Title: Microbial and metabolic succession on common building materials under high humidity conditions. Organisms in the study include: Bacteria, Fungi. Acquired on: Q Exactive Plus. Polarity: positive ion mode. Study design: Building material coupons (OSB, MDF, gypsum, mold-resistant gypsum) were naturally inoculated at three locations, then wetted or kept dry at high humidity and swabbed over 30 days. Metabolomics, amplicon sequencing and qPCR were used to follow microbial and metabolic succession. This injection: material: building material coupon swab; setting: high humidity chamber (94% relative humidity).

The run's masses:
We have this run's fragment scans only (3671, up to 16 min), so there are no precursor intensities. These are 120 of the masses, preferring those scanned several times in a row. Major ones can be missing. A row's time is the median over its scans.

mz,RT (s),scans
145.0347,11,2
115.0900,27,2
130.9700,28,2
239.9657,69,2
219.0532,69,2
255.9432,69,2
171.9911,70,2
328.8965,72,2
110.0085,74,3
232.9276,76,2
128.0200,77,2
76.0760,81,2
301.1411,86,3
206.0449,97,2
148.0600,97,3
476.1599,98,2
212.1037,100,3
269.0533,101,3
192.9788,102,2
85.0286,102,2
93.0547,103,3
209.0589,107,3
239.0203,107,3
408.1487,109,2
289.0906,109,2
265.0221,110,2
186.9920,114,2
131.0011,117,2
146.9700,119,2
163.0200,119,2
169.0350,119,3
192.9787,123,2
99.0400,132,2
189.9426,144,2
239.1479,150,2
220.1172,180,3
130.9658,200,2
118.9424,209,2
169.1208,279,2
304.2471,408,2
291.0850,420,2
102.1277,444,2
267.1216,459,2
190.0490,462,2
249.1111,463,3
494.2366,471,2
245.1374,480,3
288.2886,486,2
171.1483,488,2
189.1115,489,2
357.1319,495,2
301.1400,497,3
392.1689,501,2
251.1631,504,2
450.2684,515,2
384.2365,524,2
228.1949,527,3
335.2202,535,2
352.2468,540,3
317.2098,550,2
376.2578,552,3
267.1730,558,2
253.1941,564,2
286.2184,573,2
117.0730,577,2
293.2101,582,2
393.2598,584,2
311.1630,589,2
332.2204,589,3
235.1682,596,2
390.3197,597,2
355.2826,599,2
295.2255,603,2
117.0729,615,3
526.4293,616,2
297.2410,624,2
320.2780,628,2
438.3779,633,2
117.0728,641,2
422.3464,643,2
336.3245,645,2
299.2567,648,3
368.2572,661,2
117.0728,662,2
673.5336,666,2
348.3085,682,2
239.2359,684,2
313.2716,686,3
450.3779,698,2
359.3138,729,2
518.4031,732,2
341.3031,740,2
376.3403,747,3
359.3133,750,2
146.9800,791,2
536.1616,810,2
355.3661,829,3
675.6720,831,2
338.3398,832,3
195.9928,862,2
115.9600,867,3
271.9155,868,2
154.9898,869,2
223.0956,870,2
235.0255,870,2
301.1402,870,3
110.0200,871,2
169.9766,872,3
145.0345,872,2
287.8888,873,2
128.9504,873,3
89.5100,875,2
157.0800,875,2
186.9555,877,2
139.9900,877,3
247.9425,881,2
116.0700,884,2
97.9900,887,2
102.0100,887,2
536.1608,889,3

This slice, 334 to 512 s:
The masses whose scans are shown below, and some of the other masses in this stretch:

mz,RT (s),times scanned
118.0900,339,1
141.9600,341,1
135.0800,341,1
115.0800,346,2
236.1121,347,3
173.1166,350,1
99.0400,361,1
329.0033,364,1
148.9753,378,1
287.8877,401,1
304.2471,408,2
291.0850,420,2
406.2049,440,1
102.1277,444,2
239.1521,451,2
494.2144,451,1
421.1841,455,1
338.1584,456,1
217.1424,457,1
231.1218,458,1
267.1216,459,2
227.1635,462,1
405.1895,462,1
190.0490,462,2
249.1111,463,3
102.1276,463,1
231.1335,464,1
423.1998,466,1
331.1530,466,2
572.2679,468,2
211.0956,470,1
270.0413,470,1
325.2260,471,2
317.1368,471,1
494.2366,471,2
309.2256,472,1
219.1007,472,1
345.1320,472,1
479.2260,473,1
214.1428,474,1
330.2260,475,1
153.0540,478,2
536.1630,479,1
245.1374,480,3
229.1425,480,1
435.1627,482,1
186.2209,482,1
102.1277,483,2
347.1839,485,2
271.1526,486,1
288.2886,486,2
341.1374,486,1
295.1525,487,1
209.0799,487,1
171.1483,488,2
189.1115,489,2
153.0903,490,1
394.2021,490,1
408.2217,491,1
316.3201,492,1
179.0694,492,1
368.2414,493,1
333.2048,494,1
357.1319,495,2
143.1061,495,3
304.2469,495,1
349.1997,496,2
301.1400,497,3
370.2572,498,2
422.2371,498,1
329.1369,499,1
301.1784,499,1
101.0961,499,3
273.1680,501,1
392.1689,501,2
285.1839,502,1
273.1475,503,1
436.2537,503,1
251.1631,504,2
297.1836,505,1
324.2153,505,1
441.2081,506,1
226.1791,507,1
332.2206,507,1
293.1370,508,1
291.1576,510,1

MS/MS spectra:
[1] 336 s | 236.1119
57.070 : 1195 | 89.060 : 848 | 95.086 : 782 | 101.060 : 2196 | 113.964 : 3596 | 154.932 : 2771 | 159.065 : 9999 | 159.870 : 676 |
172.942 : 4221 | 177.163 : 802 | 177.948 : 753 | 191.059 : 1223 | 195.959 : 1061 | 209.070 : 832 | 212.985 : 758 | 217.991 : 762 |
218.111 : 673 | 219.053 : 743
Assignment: [M+NH4]+ of C9H14O6; best candidate, uncertain: triacetin, CC(=O)OCC(COC(C)=O)OC(C)=O. (p = 0.55).
Ranked candidates for C9H14O6 [M+NH4]+: triacetin, CC(=O)OCC(COC(C)=O)OC(C)=O 55%; 1,1-diacetyloxypropan-2-yl acetate, CC(=O)OC(C)C(OC(C)=O)OC(C)=O 7%; not listed 38%
Peaks: 57.070 = C4H9+; 89.060 = C4H9O2+; 95.086 = C7H11+; 101.060 = C5H9O2+; 159.065 = C7H11O4+ (loss of C2H7NO2)

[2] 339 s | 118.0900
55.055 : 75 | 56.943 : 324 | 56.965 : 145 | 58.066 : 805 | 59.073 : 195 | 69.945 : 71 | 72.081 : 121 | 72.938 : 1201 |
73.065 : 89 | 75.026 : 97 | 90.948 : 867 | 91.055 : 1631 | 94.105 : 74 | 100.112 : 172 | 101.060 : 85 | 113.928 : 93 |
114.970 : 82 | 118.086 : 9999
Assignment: Not annotated.

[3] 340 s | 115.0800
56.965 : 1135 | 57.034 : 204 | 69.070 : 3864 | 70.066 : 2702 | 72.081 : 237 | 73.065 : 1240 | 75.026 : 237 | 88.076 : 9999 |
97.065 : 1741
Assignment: Unknown.

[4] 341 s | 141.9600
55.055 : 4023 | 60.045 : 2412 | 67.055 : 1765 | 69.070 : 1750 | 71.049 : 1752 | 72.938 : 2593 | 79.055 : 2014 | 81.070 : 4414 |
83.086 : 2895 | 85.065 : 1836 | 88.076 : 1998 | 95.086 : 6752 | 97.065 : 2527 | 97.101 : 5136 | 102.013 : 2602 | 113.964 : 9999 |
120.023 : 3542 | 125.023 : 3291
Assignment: No annotation.

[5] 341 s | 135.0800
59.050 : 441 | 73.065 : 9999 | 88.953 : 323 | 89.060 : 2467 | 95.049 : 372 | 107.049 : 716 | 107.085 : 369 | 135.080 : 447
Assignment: Composition C9H11O+; not identified further.

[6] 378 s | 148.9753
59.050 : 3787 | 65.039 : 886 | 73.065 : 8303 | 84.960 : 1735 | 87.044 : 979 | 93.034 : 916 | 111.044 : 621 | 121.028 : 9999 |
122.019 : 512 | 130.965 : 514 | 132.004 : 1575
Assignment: Precursor loses CH2O2 + H2O to 84.960.

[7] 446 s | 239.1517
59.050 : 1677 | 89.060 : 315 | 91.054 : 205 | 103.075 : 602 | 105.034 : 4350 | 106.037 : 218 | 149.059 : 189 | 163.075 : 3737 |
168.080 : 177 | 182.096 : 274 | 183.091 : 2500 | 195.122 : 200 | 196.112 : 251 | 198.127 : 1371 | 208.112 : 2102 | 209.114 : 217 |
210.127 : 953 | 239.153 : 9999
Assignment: Best ion formula, uncertain: C16H19N2+.

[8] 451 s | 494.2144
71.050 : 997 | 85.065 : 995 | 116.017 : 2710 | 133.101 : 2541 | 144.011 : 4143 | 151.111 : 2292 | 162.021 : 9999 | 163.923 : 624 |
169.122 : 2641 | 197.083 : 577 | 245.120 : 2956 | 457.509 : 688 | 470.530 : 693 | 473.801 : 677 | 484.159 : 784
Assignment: Ion C20H36N3O9S+, likely [M+H]+ of C20H35N3O9S; structure open. (p = 0.88). Class: Carboxylic acids and derivatives.
Ranked candidates for C20H35N3O9S [M+H]+: NC(CCC(=O)NC(CSC(CCCCCCCO)CC(=O)O)C(=O)NCC(=O)O)C(=O)O (in silico) 18%; not listed 82%
Peaks: 71.050 = C4H7O+; 85.065 = C5H9O+; 116.017 = C4H6NOS+; 133.101 = C10H13+; 144.011 = C5H6NO2S+; 151.111 = C10H15O+; 162.021 = C5H8NO3S+; 169.122 = C10H17O2+; 197.083 = C7H17O4S+; 245.120 = C12H21O3S+

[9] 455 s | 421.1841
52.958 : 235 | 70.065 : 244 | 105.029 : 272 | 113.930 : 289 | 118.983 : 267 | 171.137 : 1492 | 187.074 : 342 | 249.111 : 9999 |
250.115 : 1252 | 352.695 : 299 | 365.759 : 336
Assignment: [M+H]+ of C22H28O8; probably Lyoniresinol, COc1cc(C2c3c(cc(OC)c(O)c3OC)CC(CO)C2CO)cc(OC)c1O or a near isomer. (p = 0.77).
Ranked candidates for C22H28O8 [M+H]+: Lyoniresinol, COc1cc(C2c3c(cc(OC)c(O)c3OC)CC(CO)C2CO)cc(OC)c1O 28%; not listed 72%
Peaks: 171.137 = C10H19O2+; 249.111 = C14H17O4+

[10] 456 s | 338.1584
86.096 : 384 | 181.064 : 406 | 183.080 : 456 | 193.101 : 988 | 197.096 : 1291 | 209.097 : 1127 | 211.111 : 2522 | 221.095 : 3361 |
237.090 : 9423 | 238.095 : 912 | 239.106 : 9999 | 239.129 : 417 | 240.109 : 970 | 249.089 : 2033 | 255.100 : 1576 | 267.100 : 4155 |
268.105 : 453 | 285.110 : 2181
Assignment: Ion C17H24NO6+, likely [M+NH4]+ of C17H20O6; structure open. (p = 0.87).
Peaks: 181.064 = C13H9O+; 183.080 = C13H11O+; 193.101 = C15H13+; 197.096 = C14H13O+; 209.097 = C15H13O+; 211.111 = C15H15O+; 221.095 = C16H13O+; 237.090 = C16H13O2+; 239.106 = C16H15O2+; 255.100 = C16H15O3+; 267.100 = C17H15O3+; 285.110 = C17H17O4+ (loss of 2 H2O + NH3)

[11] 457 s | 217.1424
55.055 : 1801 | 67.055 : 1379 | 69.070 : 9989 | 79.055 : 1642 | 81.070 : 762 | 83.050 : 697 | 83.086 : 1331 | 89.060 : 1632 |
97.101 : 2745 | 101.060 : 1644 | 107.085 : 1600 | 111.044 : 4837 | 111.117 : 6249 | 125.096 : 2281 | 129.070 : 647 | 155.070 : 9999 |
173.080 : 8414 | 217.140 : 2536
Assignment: Ion C11H21O4+, likely [M+H]+ of C11H20O4; structure open. (p = 0.94).
Peaks: 55.055 = C4H7+; 67.055 = C5H7+; 69.070 = C5H9+; 79.055 = C6H7+; 81.070 = C6H9+; 83.050 = C5H7O+; 83.086 = C6H11+; 89.060 = C4H9O2+; 97.101 = C7H13+; 101.060 = C5H9O2+; 107.085 = C8H11+; 111.044 = C6H7O2+; 111.117 = C8H15+; 125.096 = C8H13O+ (loss of C3H8O3); 129.070 = C10H9+; 155.070 = C8H11O3+; 173.080 = C8H13O4+ (loss of C3H8)

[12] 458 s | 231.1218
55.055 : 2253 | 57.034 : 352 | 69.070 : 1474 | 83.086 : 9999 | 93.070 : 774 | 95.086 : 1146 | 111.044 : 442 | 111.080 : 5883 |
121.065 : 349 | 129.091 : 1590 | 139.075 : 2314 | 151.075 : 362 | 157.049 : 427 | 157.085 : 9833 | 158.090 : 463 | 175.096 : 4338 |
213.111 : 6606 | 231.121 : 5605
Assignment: Ion C11H19O5+, likely [M+H]+ of C11H18O5; structure open. (p = 0.83).
Ranked candidates for C11H18O5 [M+H]+: 8-(oxiran-2-ylmethoxy)-8-oxooctanoic acid, O=C(O)CCCCCCC(=O)OCC1CO1 29%; not listed 71%
Peaks: 55.055 = C4H7+; 69.070 = C5H9+; 83.086 = C6H11+; 93.070 = C7H9+; 95.086 = C7H11+; 111.044 = C6H7O2+; 111.080 = C7H11O+; 129.091 = C7H13O2+; 139.075 = C8H11O2+ (loss of C3H8O3); 157.049 = C7H9O4+ (loss of C4H10O); 157.085 = C8H13O3+ (loss of C3H6O2); 175.096 = C8H15O4+ (loss of C3H4O); 213.111 = C11H17O4+ (loss of H2O); 231.121 = C11H19O5+ (precursor)

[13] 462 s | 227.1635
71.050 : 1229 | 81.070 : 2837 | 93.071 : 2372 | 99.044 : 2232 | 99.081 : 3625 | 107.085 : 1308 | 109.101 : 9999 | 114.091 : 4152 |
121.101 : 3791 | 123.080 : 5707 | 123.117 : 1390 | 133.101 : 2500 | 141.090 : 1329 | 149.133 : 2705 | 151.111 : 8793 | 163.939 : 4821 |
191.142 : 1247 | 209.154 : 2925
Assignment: Ion C13H23O3+, likely [M+H]+ of C13H22O3; structure open. (p = 0.96).
Peaks: 71.050 = C4H7O+; 81.070 = C6H9+; 93.071 = C7H9+; 99.044 = C5H7O2+; 99.081 = C6H11O+; 107.085 = C8H11+; 109.101 = C8H13+; 121.101 = C9H13+; 123.080 = C8H11O+; 123.117 = C9H15+; 133.101 = C10H13+; 141.090 = C8H13O2+ (loss of C5H10O); 149.133 = C11H17+ (loss of C2H6O3); 151.111 = C10H15O+ (loss of C3H8O2); 191.142 = C13H19O+ (loss of 2 H2O); 209.154 = C13H21O2+ (loss of H2O)

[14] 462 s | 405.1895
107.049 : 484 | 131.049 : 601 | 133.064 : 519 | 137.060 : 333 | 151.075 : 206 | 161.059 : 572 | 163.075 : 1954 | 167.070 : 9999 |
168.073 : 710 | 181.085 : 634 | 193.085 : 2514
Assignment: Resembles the [M+H]+ spectrum of Hexahydrocurcumin (COc1cc(CCC(=O)CC(O)CCc2ccc(O)c(OC)c2)ccc1O, m/z 375.1802); the precursor differs by +CH2O. Ion C22H29O7+, neutral C22H28O7. Treat the relationship as a lead only.
Peaks: 131.049 = C9H7O+; 137.060 = C8H9O2+; 161.059 = C10H9O2+; 163.075 = C10H11O2+; 167.070 = C9H11O3+; 193.085 = C11H13O3+

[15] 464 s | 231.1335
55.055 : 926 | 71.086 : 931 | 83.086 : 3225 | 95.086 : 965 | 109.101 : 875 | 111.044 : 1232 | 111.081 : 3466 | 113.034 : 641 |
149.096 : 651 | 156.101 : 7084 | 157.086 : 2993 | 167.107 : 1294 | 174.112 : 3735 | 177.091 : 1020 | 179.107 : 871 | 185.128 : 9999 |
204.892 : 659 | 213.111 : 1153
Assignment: Ion C10H19N2O4+, likely [M+H]+ of C10H18N2O4; structure open. (p = 0.91).
Ranked candidates for C10H18N2O4 [M+H]+: NC(=O)CCCCCCC(=O)NCC(=O)O (in silico) 12%; NCC(=O)NC(=O)CCCCCCC(=O)O (in silico) 7%; not listed 81%
Peaks: 55.055 = C4H7+; 71.086 = C5H11+; 83.086 = C6H11+; 95.086 = C7H11+; 109.101 = C8H13+; 111.044 = C6H7O2+; 111.081 = C7H11O+; 113.034 = C4H5N2O2+; 156.101 = C8H14NO2+ (loss of C2H5NO2); 157.086 = C8H13O3+ (loss of C2H6N2O); 174.112 = C8H16NO3+ (loss of C2H3NO); 185.128 = C9H17N2O2+ (loss of CH2O2)

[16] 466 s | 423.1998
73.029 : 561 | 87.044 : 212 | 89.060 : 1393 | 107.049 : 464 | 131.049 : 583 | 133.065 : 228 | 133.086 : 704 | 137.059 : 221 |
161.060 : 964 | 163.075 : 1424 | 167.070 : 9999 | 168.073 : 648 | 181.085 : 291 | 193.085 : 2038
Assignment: [M+H]+ of C22H30O8; best candidate, uncertain: 5,5'-Dimethoxysecoisolariciresinol, COc1cc(CC(CO)C(CO)Cc2cc(OC)c(O)c(OC)c2)cc(OC)c1O. (p = 0.53). Class: Dibenzylbutane lignans.
Ranked candidates for C22H30O8 [M+H]+: 5,5'-Dimethoxysecoisolariciresinol, COc1cc(CC(CO)C(CO)Cc2cc(OC)c(O)c(OC)c2)cc(OC)c1O 53%; COc1cc(CC(O)C(O)CC(O)CCc2cc(OC)c(O)c(OC)c2)ccc1O 4%; not listed 43%
Peaks: 73.029 = C3H5O2+; 89.060 = C4H9O2+; 107.049 = C7H7O+; 131.049 = C9H7O+; 133.086 = C6H13O3+; 161.060 = C10H9O2+; 163.075 = C10H11O2+; 167.070 = C9H11O3+; 193.085 = C11H13O3+

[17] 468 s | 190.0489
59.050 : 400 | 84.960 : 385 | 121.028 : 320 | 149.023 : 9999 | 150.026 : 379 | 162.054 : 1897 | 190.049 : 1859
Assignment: Composition C10H8NO3+; not identified further. (p = 0.99).
Peaks: 149.023 = C8H5O3+ (loss of C2H3N); 162.054 = C9H8NO2+ (loss of CO); 190.049 = C10H8NO3+ (precursor)

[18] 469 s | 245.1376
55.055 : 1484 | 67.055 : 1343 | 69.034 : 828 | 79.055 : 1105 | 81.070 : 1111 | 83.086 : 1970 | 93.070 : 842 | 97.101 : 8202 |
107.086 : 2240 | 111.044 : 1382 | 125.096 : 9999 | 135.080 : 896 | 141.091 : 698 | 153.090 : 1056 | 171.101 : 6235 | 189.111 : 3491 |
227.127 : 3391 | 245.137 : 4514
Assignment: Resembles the [M+H]+ spectrum of Azelaic acid (O=C(O)CCCCCCCC(=O)O, m/z 189.1121); the precursor differs by +C3H4O. Ion C12H21O5+, neutral C12H20O5. The scaffold is a hypothesis.
Peaks: 55.055 = C4H7+; 67.055 = C5H7+; 69.034 = C4H5O+; 79.055 = C6H7+; 81.070 = C6H9+; 83.086 = C6H11+; 93.070 = C7H9+; 97.101 = C7H13+; 107.086 = C8H11+; 111.044 = C6H7O2+; 125.096 = C8H13O+; 135.080 = C9H11O+; 141.091 = C8H13O2+; 153.090 = C9H13O2+ (loss of C3H8O3); 171.101 = C9H15O3+ (loss of C3H6O2); 189.111 = C9H17O4+ (loss of C3H4O); 227.127 = C12H19O4+ (loss of H2O); 245.137 = C12H21O5+ (precursor)

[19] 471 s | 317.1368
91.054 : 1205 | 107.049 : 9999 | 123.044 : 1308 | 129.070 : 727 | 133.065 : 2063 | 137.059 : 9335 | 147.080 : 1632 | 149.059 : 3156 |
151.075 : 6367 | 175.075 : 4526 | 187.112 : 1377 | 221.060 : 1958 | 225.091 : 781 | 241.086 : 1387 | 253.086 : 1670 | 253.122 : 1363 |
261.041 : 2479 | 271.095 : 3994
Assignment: Ion C18H21O5+, likely [M+H]+ of C18H20O5; structure open. (p = 0.95).
Peaks: 91.054 = C7H7+; 107.049 = C7H7O+; 123.044 = C7H7O2+; 129.070 = C10H9+; 133.065 = C9H9O+; 137.059 = C8H9O2+; 147.080 = C10H11O+; 149.059 = C9H9O2+; 151.075 = C9H11O2+; 175.075 = C11H11O2+; 187.112 = C13H15O+; 221.060 = C15H9O2+; 225.091 = C15H13O2+ (loss of C3H8O3); 241.086 = C15H13O3+ (loss of C3H8O2); 253.086 = C16H13O3+; 253.122 = C17H17O2+ (loss of CH2O2 + H2O); 271.095 = C16H15O4+ (loss of C2H6O)

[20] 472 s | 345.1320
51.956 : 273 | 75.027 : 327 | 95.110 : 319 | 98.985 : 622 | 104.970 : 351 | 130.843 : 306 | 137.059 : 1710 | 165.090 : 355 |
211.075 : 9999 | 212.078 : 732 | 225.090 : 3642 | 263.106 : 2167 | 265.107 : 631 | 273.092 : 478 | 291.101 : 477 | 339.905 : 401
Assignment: Ion C19H21O6+, likely [M+H]+ of C19H20O6; structure open. (p = 0.87).
Ranked candidates for C19H20O6 [M+H]+: carpinontriol B, O=C1CCc2ccc(O)c(c2)-c2cc(ccc2O)CC(O)C(O)C1O 10%; Carpinontriol A, O=C1CC(O)C(O)Cc2ccc(O)c(c2)-c2cc(ccc2O)CC1O 8%; O=C1CC(O)Cc2ccc(O)c(c2)-c2cc(ccc2O)CC(O)C1O 6%; not listed 76%
Peaks: 137.059 = C8H9O2+; 211.075 = C14H11O2+; 225.090 = C15H13O2+; 263.106 = C18H15O2+; 265.107 = C14H17O5+ (loss of C5H4O); 273.092 = C19H13O2+; 291.101 = C19H15O3+ (loss of 3 H2O)

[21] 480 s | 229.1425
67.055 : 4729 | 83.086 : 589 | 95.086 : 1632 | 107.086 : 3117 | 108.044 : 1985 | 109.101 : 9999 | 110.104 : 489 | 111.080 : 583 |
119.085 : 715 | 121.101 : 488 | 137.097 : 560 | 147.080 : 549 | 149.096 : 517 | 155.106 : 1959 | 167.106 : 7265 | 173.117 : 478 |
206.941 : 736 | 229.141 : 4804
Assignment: Ion C12H21O4+, likely [M+H]+ of C12H20O4; structure open. (p = 0.96).
Peaks: 67.055 = C5H7+; 83.086 = C6H11+; 95.086 = C7H11+; 107.086 = C8H11+; 109.101 = C8H13+; 111.080 = C7H11O+; 119.085 = C9H11+; 121.101 = C9H13+; 137.097 = C9H13O+ (loss of C3H8O3); 147.080 = C10H11O+; 149.096 = C10H13O+; 155.106 = C9H15O2+ (loss of C3H6O2); 167.106 = C10H15O2+ (loss of C2H6O2); 173.117 = C9H17O3+ (loss of C3H4O); 229.141 = C12H21O4+ (precursor)

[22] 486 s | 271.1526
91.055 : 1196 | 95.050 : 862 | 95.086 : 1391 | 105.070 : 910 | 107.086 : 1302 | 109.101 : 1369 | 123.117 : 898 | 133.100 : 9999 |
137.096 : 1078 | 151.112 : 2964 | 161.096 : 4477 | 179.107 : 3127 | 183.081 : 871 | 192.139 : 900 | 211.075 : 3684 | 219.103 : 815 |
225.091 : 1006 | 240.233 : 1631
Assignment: Composition C14H23O5+; not identified further. (p = 0.99).
Peaks: 91.055 = C7H7+; 95.050 = C6H7O+; 95.086 = C7H11+; 105.070 = C8H9+; 107.086 = C8H11+; 109.101 = C8H13+; 123.117 = C9H15+; 133.100 = C10H13+; 137.096 = C9H13O+; 151.112 = C10H15O+; 161.096 = C11H13O+; 179.107 = C11H15O2+ (loss of C3H8O3); 183.081 = C13H11O+

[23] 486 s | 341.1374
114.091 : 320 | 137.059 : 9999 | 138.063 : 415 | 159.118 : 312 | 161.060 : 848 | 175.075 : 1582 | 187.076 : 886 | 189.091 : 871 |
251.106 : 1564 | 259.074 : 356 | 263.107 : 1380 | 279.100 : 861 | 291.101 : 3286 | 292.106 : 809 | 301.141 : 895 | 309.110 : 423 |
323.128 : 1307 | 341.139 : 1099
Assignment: Composition C20H21O5+; not identified further. (p = 1.00).
Peaks: 137.059 = C8H9O2+; 161.060 = C10H9O2+; 175.075 = C11H11O2+; 187.076 = C12H11O2+; 189.091 = C12H13O2+; 251.106 = C17H15O2+ (loss of C3H6O3); 263.107 = C18H15O2+ (loss of C2H6O3); 279.100 = C18H15O3+ (loss of C2H6O2); 291.101 = C19H15O3+; 309.110 = C19H17O4+ (loss of CH4O); 323.128 = C20H19O4+ (loss of H2O); 341.139 = C20H21O5+ (precursor)

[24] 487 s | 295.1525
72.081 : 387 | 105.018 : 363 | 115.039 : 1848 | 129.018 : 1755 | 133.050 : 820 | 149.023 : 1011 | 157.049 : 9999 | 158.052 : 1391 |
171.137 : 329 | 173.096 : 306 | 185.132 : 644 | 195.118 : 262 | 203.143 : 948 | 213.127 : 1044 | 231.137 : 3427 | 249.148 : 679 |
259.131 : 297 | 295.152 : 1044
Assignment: Ion C16H23O5+, likely [M+H]+ of C16H22O5; structure open. (p = 0.83).
Peaks: 115.039 = C5H7O3+; 129.018 = C5H5O4+; 133.050 = C5H9O4+; 149.023 = C8H5O3+; 157.049 = C7H9O4+; 185.132 = C14H17+; 203.143 = C14H19O+ (loss of C2H4O4); 213.127 = C15H17O+; 231.137 = C15H19O2+ (loss of CH2O2 + H2O); 249.148 = C15H21O3+ (loss of CH2O2); 295.152 = C16H23O5+ (precursor)

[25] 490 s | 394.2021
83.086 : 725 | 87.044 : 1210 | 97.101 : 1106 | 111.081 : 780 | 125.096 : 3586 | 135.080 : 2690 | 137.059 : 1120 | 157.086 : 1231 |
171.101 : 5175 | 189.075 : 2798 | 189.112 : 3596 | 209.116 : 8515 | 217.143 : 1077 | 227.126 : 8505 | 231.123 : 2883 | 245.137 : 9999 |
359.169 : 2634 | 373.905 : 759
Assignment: Low-mass fragments fit 157.086 C8H13O3+, 111.081 C7H11O+, 97.101 C7H13+, 87.044 C4H7O2+, 83.086 C6H11+.

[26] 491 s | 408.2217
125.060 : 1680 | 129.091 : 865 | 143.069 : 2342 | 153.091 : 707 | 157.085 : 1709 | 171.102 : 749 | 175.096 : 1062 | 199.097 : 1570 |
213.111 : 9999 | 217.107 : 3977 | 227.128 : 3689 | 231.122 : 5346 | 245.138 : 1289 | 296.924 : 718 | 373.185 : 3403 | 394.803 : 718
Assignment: Ion C18H34NO9+, likely [M+NH4]+ of C18H30O9; structure open. (p = 0.98). Class: Glycerolipids.
Peaks: 125.060 = C7H9O2+; 129.091 = C7H13O2+; 143.069 = C7H11O3+; 153.091 = C9H13O2+; 157.085 = C8H13O3+; 171.102 = C9H15O3+; 175.096 = C8H15O4+; 199.097 = C10H15O4+; 213.111 = C11H17O4+; 217.107 = C10H17O5+; 227.128 = C12H19O4+; 231.122 = C11H19O5+; 245.138 = C12H21O5+; 373.185 = C18H29O8+ (loss of H2O + NH3)

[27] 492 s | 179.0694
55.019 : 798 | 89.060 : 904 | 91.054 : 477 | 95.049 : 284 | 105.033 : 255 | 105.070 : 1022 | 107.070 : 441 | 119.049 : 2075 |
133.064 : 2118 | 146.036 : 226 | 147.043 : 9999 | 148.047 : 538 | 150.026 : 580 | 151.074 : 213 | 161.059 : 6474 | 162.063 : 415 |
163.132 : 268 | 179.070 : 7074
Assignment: [M+H]+ of Coniferyl aldehyde (C10H10O3); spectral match. COc1cc(C=CC=O)ccc1O Isomers are not excluded. Compound class: Phenols.
Peaks: 55.019 = C3H3O+; 91.054 = C7H7+ benzyl/tropylium; 95.049 = C6H7O+ (loss of C4H4O2); 105.070 = C8H9+ (loss of C2H2O3); 119.049 = C8H7O+ (loss of C2H4O2); 133.064 = C9H9O+ (loss of CH2O2); 147.043 = C9H7O2+ coumaroyl acylium; 151.074 = C9H11O2+ (loss of CO); 161.059 = C10H9O2+ (loss of H2O); 179.070 = C10H11O3+ (precursor)

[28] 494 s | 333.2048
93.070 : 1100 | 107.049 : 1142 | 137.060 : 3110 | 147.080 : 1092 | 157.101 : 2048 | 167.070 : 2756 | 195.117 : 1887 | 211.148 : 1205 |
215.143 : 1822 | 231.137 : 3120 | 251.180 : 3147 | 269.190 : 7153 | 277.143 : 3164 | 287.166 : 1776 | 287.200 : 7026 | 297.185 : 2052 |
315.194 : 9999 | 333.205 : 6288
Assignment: Composition C20H29O4+; not identified further. (p = 1.00).
Peaks: 93.070 = C7H9+; 107.049 = C7H7O+; 137.060 = C8H9O2+; 147.080 = C10H11O+; 157.101 = C12H13+; 167.070 = C9H11O3+; 211.148 = C16H19+; 215.143 = C15H19O+; 231.137 = C15H19O2+; 251.180 = C19H23+; 269.190 = C19H25O+ (loss of CH2O2 + H2O); 277.143 = C16H21O4+ (loss of C4H8); 287.200 = C19H27O2+ (loss of CH2O2); 297.185 = C20H25O2+ (loss of 2 H2O); 315.194 = C20H27O3+ (loss of H2O); 333.205 = C20H29O4+ (precursor)

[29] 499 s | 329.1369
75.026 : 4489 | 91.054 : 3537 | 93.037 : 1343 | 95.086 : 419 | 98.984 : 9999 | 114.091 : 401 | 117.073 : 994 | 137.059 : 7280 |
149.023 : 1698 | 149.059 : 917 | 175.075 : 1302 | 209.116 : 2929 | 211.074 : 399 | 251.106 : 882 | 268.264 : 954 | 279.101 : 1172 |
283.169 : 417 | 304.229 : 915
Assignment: Ion C19H21O5+, likely [M+H]+ of C19H20O5; structure open. (p = 0.75).
Peaks: 91.054 = C7H7+; 95.086 = C7H11+; 137.059 = C8H9O2+; 149.023 = C8H5O3+; 149.059 = C9H9O2+; 175.075 = C11H11O2+; 209.116 = C12H17O3+; 251.106 = C17H15O2+ (loss of C2H6O3); 279.101 = C18H15O3+

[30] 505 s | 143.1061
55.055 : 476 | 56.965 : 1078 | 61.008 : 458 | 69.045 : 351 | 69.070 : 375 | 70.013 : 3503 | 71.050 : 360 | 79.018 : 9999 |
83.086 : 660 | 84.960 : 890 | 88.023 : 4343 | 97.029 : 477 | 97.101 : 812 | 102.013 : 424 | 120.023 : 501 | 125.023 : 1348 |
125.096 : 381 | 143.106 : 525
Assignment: Ion C8H15O2+, likely [M+H]+ of C8H14O2; structure open. Some main peaks are unassigned, so the spectrum may be mixed.

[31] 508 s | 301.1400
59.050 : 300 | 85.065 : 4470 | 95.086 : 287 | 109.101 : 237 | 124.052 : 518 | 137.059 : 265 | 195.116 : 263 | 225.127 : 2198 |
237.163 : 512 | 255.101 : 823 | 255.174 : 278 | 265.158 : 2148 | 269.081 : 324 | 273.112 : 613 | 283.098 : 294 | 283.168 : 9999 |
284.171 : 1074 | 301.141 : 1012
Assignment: Best ion formula, uncertain: C16H22NaO4+. Some main peaks are unassigned, so the spectrum may be mixed.

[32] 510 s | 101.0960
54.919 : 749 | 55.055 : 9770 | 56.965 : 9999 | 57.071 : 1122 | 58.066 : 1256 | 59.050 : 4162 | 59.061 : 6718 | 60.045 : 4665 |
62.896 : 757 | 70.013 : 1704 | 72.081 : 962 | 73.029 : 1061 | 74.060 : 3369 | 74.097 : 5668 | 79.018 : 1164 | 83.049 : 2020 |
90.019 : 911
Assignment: Ion C6H13O+, likely [M+H]+ of C6H12O; structure open. Some main peaks are unassigned, so the spectrum may be mixed.

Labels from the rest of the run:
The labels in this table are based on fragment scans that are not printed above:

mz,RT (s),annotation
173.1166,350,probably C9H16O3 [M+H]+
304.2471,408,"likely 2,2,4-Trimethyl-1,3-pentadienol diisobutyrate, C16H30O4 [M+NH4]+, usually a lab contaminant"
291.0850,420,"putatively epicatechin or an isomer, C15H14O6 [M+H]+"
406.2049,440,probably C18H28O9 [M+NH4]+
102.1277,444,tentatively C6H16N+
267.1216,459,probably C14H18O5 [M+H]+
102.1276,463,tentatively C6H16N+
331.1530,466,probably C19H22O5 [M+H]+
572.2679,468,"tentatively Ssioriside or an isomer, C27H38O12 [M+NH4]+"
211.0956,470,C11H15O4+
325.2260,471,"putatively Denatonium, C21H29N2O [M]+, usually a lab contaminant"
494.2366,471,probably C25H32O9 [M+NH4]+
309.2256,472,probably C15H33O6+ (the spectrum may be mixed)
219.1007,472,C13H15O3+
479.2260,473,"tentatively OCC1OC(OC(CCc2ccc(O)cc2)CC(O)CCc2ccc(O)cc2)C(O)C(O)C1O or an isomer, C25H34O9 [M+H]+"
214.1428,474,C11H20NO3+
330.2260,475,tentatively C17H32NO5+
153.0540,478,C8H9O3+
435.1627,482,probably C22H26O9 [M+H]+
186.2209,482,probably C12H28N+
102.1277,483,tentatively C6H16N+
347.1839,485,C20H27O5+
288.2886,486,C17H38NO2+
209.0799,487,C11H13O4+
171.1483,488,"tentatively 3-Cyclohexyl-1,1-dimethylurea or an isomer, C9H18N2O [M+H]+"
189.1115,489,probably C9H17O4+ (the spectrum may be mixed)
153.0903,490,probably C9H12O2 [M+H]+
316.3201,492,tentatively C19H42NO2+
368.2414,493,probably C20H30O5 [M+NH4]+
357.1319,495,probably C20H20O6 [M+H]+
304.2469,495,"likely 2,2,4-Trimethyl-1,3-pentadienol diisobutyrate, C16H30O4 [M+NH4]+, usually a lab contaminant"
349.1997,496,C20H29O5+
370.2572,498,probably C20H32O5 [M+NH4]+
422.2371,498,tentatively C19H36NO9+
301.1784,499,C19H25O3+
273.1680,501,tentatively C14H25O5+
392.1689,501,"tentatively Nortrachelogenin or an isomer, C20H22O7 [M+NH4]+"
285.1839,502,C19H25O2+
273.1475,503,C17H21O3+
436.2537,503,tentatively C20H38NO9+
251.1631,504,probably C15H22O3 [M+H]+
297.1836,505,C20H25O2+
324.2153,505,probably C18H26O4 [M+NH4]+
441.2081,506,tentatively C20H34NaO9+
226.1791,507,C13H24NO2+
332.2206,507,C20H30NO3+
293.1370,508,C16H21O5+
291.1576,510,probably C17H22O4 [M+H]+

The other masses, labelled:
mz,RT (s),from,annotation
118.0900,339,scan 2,unknown
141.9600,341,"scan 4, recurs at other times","unknown (perhaps background, or a peak's tail)"
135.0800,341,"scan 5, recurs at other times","probably C9H11O+ (perhaps background, or a peak's tail)"
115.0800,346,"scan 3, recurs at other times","unknown (perhaps background, or a peak's tail)"
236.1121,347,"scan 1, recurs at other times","tentatively triacetin, C9H14O6 [M+NH4]+ (perhaps background, or a peak's tail)"
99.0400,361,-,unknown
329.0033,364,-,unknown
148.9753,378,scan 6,unknown
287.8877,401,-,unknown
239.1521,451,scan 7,tentatively C16H19N2+
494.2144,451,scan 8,probably C20H35N3O9S [M+H]+
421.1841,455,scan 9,"likely Lyoniresinol or an isomer, C22H28O8 [M+H]+"
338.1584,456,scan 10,probably C17H20O6 [M+NH4]+
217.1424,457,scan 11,probably C11H20O4 [M+H]+
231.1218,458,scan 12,probably C11H18O5 [M+H]+
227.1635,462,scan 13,probably C13H22O3 [M+H]+
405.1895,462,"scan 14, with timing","probably [M+H-H2O]+ of the molecule that gives 423.1998 (tentatively 5,5'-Dimethoxysecoisolariciresinol)"
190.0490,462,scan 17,C10H8NO3+
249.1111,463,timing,probably [M+H-H2O]+ of the molecule that gives 267.1216 (C14H18O5)
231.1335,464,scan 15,probably C10H18N2O4 [M+H]+
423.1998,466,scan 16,"tentatively 5,5'-Dimethoxysecoisolariciresinol, C22H30O8 [M+H]+"
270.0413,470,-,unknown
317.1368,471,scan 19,probably C18H20O5 [M+H]+
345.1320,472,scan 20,probably C19H20O6 [M+H]+
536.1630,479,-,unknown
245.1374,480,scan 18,probably C12H20O5 [M+H]+
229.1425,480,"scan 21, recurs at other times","probably C12H20O4 [M+H]+ (perhaps background, or a peak's tail)"
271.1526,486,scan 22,C14H23O5+
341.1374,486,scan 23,C20H21O5+
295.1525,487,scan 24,probably C16H22O5 [M+H]+
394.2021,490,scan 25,unknown
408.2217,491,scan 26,probably C18H30O9 [M+NH4]+
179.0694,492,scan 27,"putatively Coniferyl aldehyde, C10H10O3 [M+H]+"
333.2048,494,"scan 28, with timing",probably [M+H-H2O]+ of the molecule that gives 368.2414 (C20H30O5)
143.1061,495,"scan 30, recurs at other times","probably C8H14O2 [M+H]+ (the spectrum may be mixed) (perhaps background, or a peak's tail)"
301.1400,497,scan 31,tentatively C16H22NaO4+ (the spectrum may be mixed)
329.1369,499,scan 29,probably C19H20O5 [M+H]+
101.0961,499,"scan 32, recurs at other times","probably C6H12O [M+H]+ (the spectrum may be mixed) (perhaps background, or a peak's tail)"

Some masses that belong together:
- At 459 s, 2 masses probably come from one molecule, C14H18O5: 267.1216 [M+H]+ and 249.1111 [M+H-H2O]+.
- At 466 s, 2 masses probably come from one molecule, tentatively 5,5'-Dimethoxysecoisolariciresinol (C22H30O8): 423.1998 [M+H]+ and 405.1895 [M+H-H2O]+.
- At 493 s, 2 masses probably come from one molecule, C20H30O5: 368.2414 [M+NH4]+ and 333.2048 [M+H-H2O]+.